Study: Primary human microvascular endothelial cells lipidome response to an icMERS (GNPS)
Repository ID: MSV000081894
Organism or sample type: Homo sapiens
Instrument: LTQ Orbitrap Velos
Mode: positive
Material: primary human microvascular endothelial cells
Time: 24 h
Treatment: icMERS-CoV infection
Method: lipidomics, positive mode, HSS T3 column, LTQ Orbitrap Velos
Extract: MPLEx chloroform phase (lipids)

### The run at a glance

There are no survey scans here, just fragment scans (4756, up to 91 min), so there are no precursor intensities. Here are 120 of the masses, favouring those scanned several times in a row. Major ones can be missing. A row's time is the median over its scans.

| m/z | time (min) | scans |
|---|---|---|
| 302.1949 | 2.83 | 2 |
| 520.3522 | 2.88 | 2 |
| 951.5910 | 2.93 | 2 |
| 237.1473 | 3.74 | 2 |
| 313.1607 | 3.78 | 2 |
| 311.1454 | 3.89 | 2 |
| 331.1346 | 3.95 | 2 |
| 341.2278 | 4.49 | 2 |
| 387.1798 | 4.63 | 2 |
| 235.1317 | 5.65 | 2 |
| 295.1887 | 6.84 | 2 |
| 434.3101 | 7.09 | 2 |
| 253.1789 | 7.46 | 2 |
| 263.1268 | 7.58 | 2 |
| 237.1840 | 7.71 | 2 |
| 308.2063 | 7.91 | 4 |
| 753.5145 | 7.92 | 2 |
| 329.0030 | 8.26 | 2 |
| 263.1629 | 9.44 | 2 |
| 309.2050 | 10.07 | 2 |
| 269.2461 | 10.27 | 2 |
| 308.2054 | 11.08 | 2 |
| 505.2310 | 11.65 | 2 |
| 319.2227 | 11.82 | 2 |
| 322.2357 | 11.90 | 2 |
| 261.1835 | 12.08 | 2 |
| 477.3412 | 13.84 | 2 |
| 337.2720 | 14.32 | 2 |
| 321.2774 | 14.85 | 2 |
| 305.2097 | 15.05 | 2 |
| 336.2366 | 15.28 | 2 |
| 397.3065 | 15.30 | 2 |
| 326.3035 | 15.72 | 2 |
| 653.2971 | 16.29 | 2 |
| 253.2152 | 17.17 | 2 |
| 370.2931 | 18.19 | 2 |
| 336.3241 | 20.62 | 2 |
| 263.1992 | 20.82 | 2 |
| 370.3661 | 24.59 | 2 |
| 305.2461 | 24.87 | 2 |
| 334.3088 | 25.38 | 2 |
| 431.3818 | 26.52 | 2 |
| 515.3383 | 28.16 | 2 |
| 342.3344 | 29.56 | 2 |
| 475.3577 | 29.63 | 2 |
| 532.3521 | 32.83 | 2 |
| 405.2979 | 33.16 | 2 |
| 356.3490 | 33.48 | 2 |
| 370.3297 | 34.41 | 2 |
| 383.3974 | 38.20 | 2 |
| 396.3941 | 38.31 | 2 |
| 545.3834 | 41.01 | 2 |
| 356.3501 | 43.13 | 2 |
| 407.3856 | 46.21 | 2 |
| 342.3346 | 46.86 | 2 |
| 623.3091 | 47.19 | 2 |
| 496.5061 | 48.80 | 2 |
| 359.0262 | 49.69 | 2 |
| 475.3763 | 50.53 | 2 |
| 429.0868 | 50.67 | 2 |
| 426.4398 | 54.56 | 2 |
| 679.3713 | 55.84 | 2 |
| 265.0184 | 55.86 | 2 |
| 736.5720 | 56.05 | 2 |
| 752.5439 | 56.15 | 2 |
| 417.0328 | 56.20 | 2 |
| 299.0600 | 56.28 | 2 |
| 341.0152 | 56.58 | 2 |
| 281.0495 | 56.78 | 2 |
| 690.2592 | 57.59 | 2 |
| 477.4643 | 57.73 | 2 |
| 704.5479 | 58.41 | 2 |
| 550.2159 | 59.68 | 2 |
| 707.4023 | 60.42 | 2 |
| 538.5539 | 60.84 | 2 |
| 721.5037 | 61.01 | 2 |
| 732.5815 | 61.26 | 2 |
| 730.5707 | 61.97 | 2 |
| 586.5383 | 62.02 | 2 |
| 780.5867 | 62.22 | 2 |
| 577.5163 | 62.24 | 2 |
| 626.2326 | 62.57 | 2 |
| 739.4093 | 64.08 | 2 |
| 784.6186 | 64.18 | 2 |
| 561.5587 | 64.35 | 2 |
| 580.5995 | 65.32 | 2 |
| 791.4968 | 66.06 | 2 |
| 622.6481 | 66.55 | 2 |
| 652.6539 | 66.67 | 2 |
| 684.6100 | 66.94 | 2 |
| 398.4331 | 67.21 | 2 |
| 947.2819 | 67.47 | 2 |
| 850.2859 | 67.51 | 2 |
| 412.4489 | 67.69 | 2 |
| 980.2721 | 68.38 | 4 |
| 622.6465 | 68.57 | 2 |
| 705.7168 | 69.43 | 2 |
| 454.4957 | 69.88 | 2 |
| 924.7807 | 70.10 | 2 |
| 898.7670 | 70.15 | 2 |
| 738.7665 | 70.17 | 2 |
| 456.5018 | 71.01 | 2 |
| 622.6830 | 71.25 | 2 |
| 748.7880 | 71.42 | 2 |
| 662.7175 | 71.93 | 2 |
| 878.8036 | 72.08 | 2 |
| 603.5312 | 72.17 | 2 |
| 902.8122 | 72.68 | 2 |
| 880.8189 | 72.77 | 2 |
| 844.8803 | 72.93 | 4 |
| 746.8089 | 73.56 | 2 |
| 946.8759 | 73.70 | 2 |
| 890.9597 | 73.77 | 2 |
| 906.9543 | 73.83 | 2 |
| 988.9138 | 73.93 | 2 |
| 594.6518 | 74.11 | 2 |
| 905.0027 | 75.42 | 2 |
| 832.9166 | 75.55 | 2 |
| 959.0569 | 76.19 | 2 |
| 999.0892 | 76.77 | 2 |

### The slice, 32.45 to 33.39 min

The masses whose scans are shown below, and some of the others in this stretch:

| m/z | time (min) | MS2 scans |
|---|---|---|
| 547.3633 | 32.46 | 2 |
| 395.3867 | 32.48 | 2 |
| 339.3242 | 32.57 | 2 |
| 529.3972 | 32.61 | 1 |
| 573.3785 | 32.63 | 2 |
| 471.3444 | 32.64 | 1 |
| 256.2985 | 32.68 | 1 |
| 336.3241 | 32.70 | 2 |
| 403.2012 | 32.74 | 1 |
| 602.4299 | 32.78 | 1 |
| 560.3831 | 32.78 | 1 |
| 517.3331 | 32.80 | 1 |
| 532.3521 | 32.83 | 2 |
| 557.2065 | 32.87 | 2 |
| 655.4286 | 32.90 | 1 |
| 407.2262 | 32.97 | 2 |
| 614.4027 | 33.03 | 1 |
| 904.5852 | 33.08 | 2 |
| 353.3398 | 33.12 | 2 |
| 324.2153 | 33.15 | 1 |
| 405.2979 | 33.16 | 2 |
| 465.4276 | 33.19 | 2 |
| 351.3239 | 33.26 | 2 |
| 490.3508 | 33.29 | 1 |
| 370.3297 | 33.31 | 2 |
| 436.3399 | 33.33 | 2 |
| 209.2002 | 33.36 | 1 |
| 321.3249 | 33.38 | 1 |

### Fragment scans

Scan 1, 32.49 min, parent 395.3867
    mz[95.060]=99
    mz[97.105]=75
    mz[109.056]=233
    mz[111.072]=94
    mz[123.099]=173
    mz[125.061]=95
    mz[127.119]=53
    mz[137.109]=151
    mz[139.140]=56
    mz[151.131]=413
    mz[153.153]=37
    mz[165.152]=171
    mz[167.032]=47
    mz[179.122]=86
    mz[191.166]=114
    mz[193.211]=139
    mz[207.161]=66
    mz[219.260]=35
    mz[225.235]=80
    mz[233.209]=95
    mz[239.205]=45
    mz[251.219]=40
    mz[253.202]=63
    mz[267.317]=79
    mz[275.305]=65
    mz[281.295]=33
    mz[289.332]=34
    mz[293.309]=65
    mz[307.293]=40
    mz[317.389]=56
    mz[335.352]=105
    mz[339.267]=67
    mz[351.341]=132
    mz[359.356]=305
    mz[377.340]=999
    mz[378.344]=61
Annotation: Ion formula C26H51O2+; adduct and structure open. This scan alone may not settle the call. Some main peaks are unassigned, so the spectrum may be mixed.

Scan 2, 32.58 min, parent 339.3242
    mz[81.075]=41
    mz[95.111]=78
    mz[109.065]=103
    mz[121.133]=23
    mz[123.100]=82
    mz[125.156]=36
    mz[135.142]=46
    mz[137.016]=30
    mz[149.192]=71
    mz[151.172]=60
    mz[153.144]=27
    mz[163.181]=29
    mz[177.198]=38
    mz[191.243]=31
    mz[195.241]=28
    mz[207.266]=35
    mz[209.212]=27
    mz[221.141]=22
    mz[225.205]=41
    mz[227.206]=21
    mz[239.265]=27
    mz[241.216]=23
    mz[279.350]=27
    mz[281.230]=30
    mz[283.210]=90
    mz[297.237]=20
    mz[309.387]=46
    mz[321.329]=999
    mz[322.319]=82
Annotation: Ion formula C22H43O2+; adduct and structure open. This scan alone may not settle the call. Some main peaks are unassigned, so the spectrum may be mixed.

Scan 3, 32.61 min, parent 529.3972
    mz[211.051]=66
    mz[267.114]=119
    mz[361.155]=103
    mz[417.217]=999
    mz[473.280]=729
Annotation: Ion formula C32H53N2O4+; adduct and structure open. Another ion of the same compound would help confirm this. Some main peaks are unassigned, so the spectrum may be mixed.

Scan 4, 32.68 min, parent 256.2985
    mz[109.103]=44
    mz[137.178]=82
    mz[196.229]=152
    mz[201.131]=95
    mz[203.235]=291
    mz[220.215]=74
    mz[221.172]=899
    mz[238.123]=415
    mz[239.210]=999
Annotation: Ion formula probably C17H38N+. This scan alone may not settle the call.

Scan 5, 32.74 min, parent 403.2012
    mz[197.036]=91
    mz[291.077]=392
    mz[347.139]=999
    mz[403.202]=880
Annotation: Ion formula probably C23H32O4P+.
Peak assignments:
- m/z 197.036 C9H10O3P+
- m/z 291.077 C15H16O4P+
- m/z 347.139 C19H24O4P+
- m/z 403.202 C23H32O4P+ precursor
Structure candidates for C23H31O4P [M+H]+, most likely first:
- Cc1cc2c(c(C(C)(C)C)c1)OP(=O)(O)Oc1c(cc(C)cc1C(C)(C)C)C2 0.24
- not listed 0.76

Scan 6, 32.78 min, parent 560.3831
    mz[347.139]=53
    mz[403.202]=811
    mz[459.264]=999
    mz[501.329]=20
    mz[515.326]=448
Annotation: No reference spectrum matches. Tentative formulas, best first: C33H55NO4P+, score 0.29. Losses from the precursor: C2H7N to 515.326.

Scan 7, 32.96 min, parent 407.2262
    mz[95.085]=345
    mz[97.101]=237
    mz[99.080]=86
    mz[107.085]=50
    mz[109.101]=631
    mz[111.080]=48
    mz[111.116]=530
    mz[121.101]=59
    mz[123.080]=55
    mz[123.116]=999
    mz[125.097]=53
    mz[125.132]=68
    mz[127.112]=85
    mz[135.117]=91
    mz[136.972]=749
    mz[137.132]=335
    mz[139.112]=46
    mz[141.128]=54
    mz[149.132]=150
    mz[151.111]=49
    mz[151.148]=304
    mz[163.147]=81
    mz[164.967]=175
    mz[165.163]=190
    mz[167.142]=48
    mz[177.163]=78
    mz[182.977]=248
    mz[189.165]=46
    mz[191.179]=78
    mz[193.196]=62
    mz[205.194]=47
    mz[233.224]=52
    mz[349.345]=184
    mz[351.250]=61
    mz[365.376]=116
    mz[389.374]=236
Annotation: Ion C20H39O4S2+, likely [M+H]+ of C20H38O4S2; structure open.
Peak assignments:
- m/z 95.085 C7H11+
- m/z 97.101 C7H13+
- m/z 99.080 C6H11O+
- m/z 107.085 C8H11+
- m/z 109.101 C8H13+
- m/z 111.080 C7H11O+
- m/z 111.116 C8H15+
- m/z 121.101 C9H13+
- m/z 123.080 C8H11O+
- m/z 123.116 C9H15+
- m/z 125.132 C9H17+
- m/z 127.112 C8H15O+
- m/z 135.117 C10H15+
- m/z 136.972 C3H5O2S2+
- m/z 137.132 C10H17+
- m/z 141.128 C9H17O+
- m/z 149.132 C11H17+
- m/z 151.111 C10H15O+
- m/z 151.148 C11H19+
- m/z 163.147 C12H19+
- m/z 164.967 C4H5O3S2+
- m/z 165.163 C12H21+
- m/z 167.142 C11H19O+
- m/z 177.163 C13H21+
- m/z 182.977 C4H7O4S2+
- m/z 191.179 C14H23+
- m/z 205.194 C15H25+

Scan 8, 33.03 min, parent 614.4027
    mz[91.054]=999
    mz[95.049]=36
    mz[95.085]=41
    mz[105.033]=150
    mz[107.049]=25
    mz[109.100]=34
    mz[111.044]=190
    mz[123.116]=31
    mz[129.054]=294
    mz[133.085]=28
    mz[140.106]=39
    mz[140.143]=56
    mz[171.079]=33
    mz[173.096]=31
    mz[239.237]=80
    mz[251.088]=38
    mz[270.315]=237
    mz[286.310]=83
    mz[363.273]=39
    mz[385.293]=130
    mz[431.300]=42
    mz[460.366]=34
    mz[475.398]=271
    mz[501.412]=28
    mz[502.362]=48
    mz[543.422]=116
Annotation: Ion formula probably C36H56NO7+. This scan alone may not settle the call.
Peak assignments:
- m/z 91.054 C7H7+
- m/z 95.085 C7H11+
- m/z 105.033 C7H5O+
- m/z 111.044 C6H7O2+
- m/z 129.054 C6H9O3+
- m/z 239.237 C16H31O+
- m/z 270.315 C18H40N+
- m/z 286.310 C18H40NO+
- m/z 385.293 C22H41O5+
- m/z 431.300 C23H43O7+

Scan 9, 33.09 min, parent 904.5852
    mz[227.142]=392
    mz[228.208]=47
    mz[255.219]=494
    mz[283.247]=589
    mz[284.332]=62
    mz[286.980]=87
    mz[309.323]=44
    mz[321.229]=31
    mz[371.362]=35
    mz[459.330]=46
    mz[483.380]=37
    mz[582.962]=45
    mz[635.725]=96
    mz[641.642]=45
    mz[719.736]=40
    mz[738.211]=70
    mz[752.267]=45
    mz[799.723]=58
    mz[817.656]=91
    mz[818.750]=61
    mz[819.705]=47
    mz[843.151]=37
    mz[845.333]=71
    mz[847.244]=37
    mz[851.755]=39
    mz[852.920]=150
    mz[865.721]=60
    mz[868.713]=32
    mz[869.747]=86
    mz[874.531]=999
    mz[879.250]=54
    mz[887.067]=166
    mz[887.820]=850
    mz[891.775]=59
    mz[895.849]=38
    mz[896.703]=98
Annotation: Ion formula probably C45H88NNaO13P+. Another ion of the same compound would help confirm this. Some main peaks are unassigned, so the spectrum may be mixed.

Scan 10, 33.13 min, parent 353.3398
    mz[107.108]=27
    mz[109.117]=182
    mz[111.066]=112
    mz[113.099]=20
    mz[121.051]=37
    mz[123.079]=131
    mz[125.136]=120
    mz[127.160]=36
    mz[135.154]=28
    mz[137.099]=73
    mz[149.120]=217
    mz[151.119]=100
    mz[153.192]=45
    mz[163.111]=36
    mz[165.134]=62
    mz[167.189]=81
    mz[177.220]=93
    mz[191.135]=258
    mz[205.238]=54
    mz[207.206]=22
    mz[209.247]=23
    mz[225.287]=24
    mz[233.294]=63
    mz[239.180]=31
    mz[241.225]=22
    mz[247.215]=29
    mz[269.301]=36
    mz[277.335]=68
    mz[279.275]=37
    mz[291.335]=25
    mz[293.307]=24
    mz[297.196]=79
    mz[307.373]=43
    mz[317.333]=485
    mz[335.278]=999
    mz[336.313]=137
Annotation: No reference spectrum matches. Formula: undetermined. Losses from the precursor: NH3 to 336.313. Low-mass fragments fit 111.066 C4H7N4+.

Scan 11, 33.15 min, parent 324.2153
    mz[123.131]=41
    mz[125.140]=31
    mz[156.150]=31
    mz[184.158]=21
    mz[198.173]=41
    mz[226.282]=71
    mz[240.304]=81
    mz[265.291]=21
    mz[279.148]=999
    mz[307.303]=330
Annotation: Ion formula probably C18H30NO4+.

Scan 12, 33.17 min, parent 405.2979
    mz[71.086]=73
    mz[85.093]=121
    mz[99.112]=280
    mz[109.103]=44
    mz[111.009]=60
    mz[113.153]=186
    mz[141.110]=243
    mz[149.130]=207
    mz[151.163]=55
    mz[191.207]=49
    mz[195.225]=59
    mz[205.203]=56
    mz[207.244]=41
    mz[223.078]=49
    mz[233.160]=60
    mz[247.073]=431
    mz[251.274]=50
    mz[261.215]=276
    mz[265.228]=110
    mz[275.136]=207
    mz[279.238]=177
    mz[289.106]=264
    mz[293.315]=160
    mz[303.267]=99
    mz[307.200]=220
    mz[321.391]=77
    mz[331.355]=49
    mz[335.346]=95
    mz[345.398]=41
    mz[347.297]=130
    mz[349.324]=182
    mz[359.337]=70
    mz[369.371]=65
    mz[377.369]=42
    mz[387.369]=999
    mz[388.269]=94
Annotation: Ion formula C25H41O4+; adduct and structure open. This scan alone may not settle the call. Some main peaks are unassigned, so the spectrum may be mixed.

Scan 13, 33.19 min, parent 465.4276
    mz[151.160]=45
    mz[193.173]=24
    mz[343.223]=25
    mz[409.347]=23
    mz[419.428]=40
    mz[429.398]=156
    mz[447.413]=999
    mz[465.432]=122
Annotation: Ion formula C30H57O3+; adduct and structure open. This scan alone may not settle the call.

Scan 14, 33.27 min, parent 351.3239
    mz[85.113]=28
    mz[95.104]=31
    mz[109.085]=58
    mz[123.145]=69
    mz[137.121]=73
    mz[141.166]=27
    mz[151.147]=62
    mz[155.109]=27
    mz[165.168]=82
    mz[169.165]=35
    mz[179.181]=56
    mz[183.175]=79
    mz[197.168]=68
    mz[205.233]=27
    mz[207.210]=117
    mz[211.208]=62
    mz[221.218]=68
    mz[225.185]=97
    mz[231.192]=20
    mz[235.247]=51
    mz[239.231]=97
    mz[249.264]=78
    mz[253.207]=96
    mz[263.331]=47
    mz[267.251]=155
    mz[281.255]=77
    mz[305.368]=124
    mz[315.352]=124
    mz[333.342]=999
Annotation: Ion formula C23H43O2+; adduct and structure open. This scan alone may not settle the call. Some main peaks are unassigned, so the spectrum may be mixed.

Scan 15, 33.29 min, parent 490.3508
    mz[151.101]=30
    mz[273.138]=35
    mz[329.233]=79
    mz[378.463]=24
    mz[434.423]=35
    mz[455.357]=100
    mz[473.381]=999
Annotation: Ion formula probably C29H48NO5+. This scan alone may not settle the call. Some main peaks are unassigned, so the spectrum may be mixed.

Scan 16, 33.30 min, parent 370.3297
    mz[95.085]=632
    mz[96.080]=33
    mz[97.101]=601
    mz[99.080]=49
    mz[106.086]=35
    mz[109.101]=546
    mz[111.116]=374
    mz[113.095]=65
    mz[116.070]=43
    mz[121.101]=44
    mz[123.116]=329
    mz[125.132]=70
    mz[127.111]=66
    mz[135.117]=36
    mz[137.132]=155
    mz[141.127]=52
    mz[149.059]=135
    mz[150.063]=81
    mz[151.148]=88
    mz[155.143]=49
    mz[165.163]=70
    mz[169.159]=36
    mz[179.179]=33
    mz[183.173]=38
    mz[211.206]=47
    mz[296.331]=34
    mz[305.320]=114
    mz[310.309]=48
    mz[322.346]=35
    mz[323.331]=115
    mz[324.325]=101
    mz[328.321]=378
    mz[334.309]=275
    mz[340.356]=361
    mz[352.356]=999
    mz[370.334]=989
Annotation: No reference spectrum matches. Formula: undetermined. Losses from the precursor: 2 H2O to 334.309, C2H2O to 328.321, CH2O2 to 324.325. Low-mass fragments fit 165.163 C12H21+, 151.148 C11H19+, 141.127 C9H17O+, 137.132 C10H17+, 127.111 C8H15O+, 125.132 C9H17+, 123.116 C9H15+, 113.095 C7H13O+, 111.116 C8H15+, 109.101 C8H13+, 97.101 C7H13+, 95.085 C7H11+.

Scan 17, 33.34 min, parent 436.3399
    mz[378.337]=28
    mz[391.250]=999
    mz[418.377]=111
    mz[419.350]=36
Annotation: Ion formula probably C26H46NO4+. Some main peaks are unassigned, so the spectrum may be mixed.

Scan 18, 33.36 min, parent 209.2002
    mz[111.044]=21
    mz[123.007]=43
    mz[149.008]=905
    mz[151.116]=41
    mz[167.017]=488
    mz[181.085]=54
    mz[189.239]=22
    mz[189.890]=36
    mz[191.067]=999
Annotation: Ion formula C13H25N2+; adduct and structure open. This scan alone may not settle the call. Some main peaks are unassigned, so the spectrum may be mixed.

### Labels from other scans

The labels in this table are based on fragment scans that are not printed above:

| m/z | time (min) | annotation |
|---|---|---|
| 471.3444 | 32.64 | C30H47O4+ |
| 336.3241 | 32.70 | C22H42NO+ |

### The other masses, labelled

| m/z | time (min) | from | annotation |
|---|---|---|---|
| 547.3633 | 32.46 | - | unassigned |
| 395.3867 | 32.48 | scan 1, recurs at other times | probably C26H51O2+ (the spectrum may be mixed) (perhaps background, or a peak's tail) |
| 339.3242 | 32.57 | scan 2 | probably C22H43O2+ (the spectrum may be mixed) |
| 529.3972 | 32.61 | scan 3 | probably C32H53N2O4+ (the spectrum may be mixed) |
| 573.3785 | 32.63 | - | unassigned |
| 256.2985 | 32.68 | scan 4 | tentatively C17H38N+ |
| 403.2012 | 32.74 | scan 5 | tentatively C23H32O4P+ |
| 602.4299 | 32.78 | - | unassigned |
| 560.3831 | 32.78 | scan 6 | unassigned |
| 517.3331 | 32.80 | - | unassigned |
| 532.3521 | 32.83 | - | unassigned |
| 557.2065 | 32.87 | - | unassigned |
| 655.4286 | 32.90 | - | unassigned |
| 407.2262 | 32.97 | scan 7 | probably C20H38O4S2 [M+H]+ |
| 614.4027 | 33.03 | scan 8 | tentatively C36H56NO7+ |
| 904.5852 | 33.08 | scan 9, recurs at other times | tentatively C45H88NNaO13P+ (the spectrum may be mixed) (perhaps background, or a peak's tail) |
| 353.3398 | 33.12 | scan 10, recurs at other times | unassigned (perhaps background, or a peak's tail) |
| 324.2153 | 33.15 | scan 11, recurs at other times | tentatively C18H30NO4+ (perhaps background, or a peak's tail) |
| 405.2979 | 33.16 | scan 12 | probably C25H41O4+ (the spectrum may be mixed) |
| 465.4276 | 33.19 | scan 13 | probably C30H57O3+ |
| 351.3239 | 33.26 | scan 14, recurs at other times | probably C23H43O2+ (the spectrum may be mixed) (perhaps background, or a peak's tail) |
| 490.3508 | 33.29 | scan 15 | tentatively C29H48NO5+ (the spectrum may be mixed) |
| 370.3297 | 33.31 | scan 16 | unassigned |
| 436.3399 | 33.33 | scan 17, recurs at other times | tentatively C26H46NO4+ (the spectrum may be mixed) (perhaps background, or a peak's tail) |
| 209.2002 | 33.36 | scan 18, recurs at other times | probably C13H25N2+ (the spectrum may be mixed) (perhaps background, or a peak's tail) |
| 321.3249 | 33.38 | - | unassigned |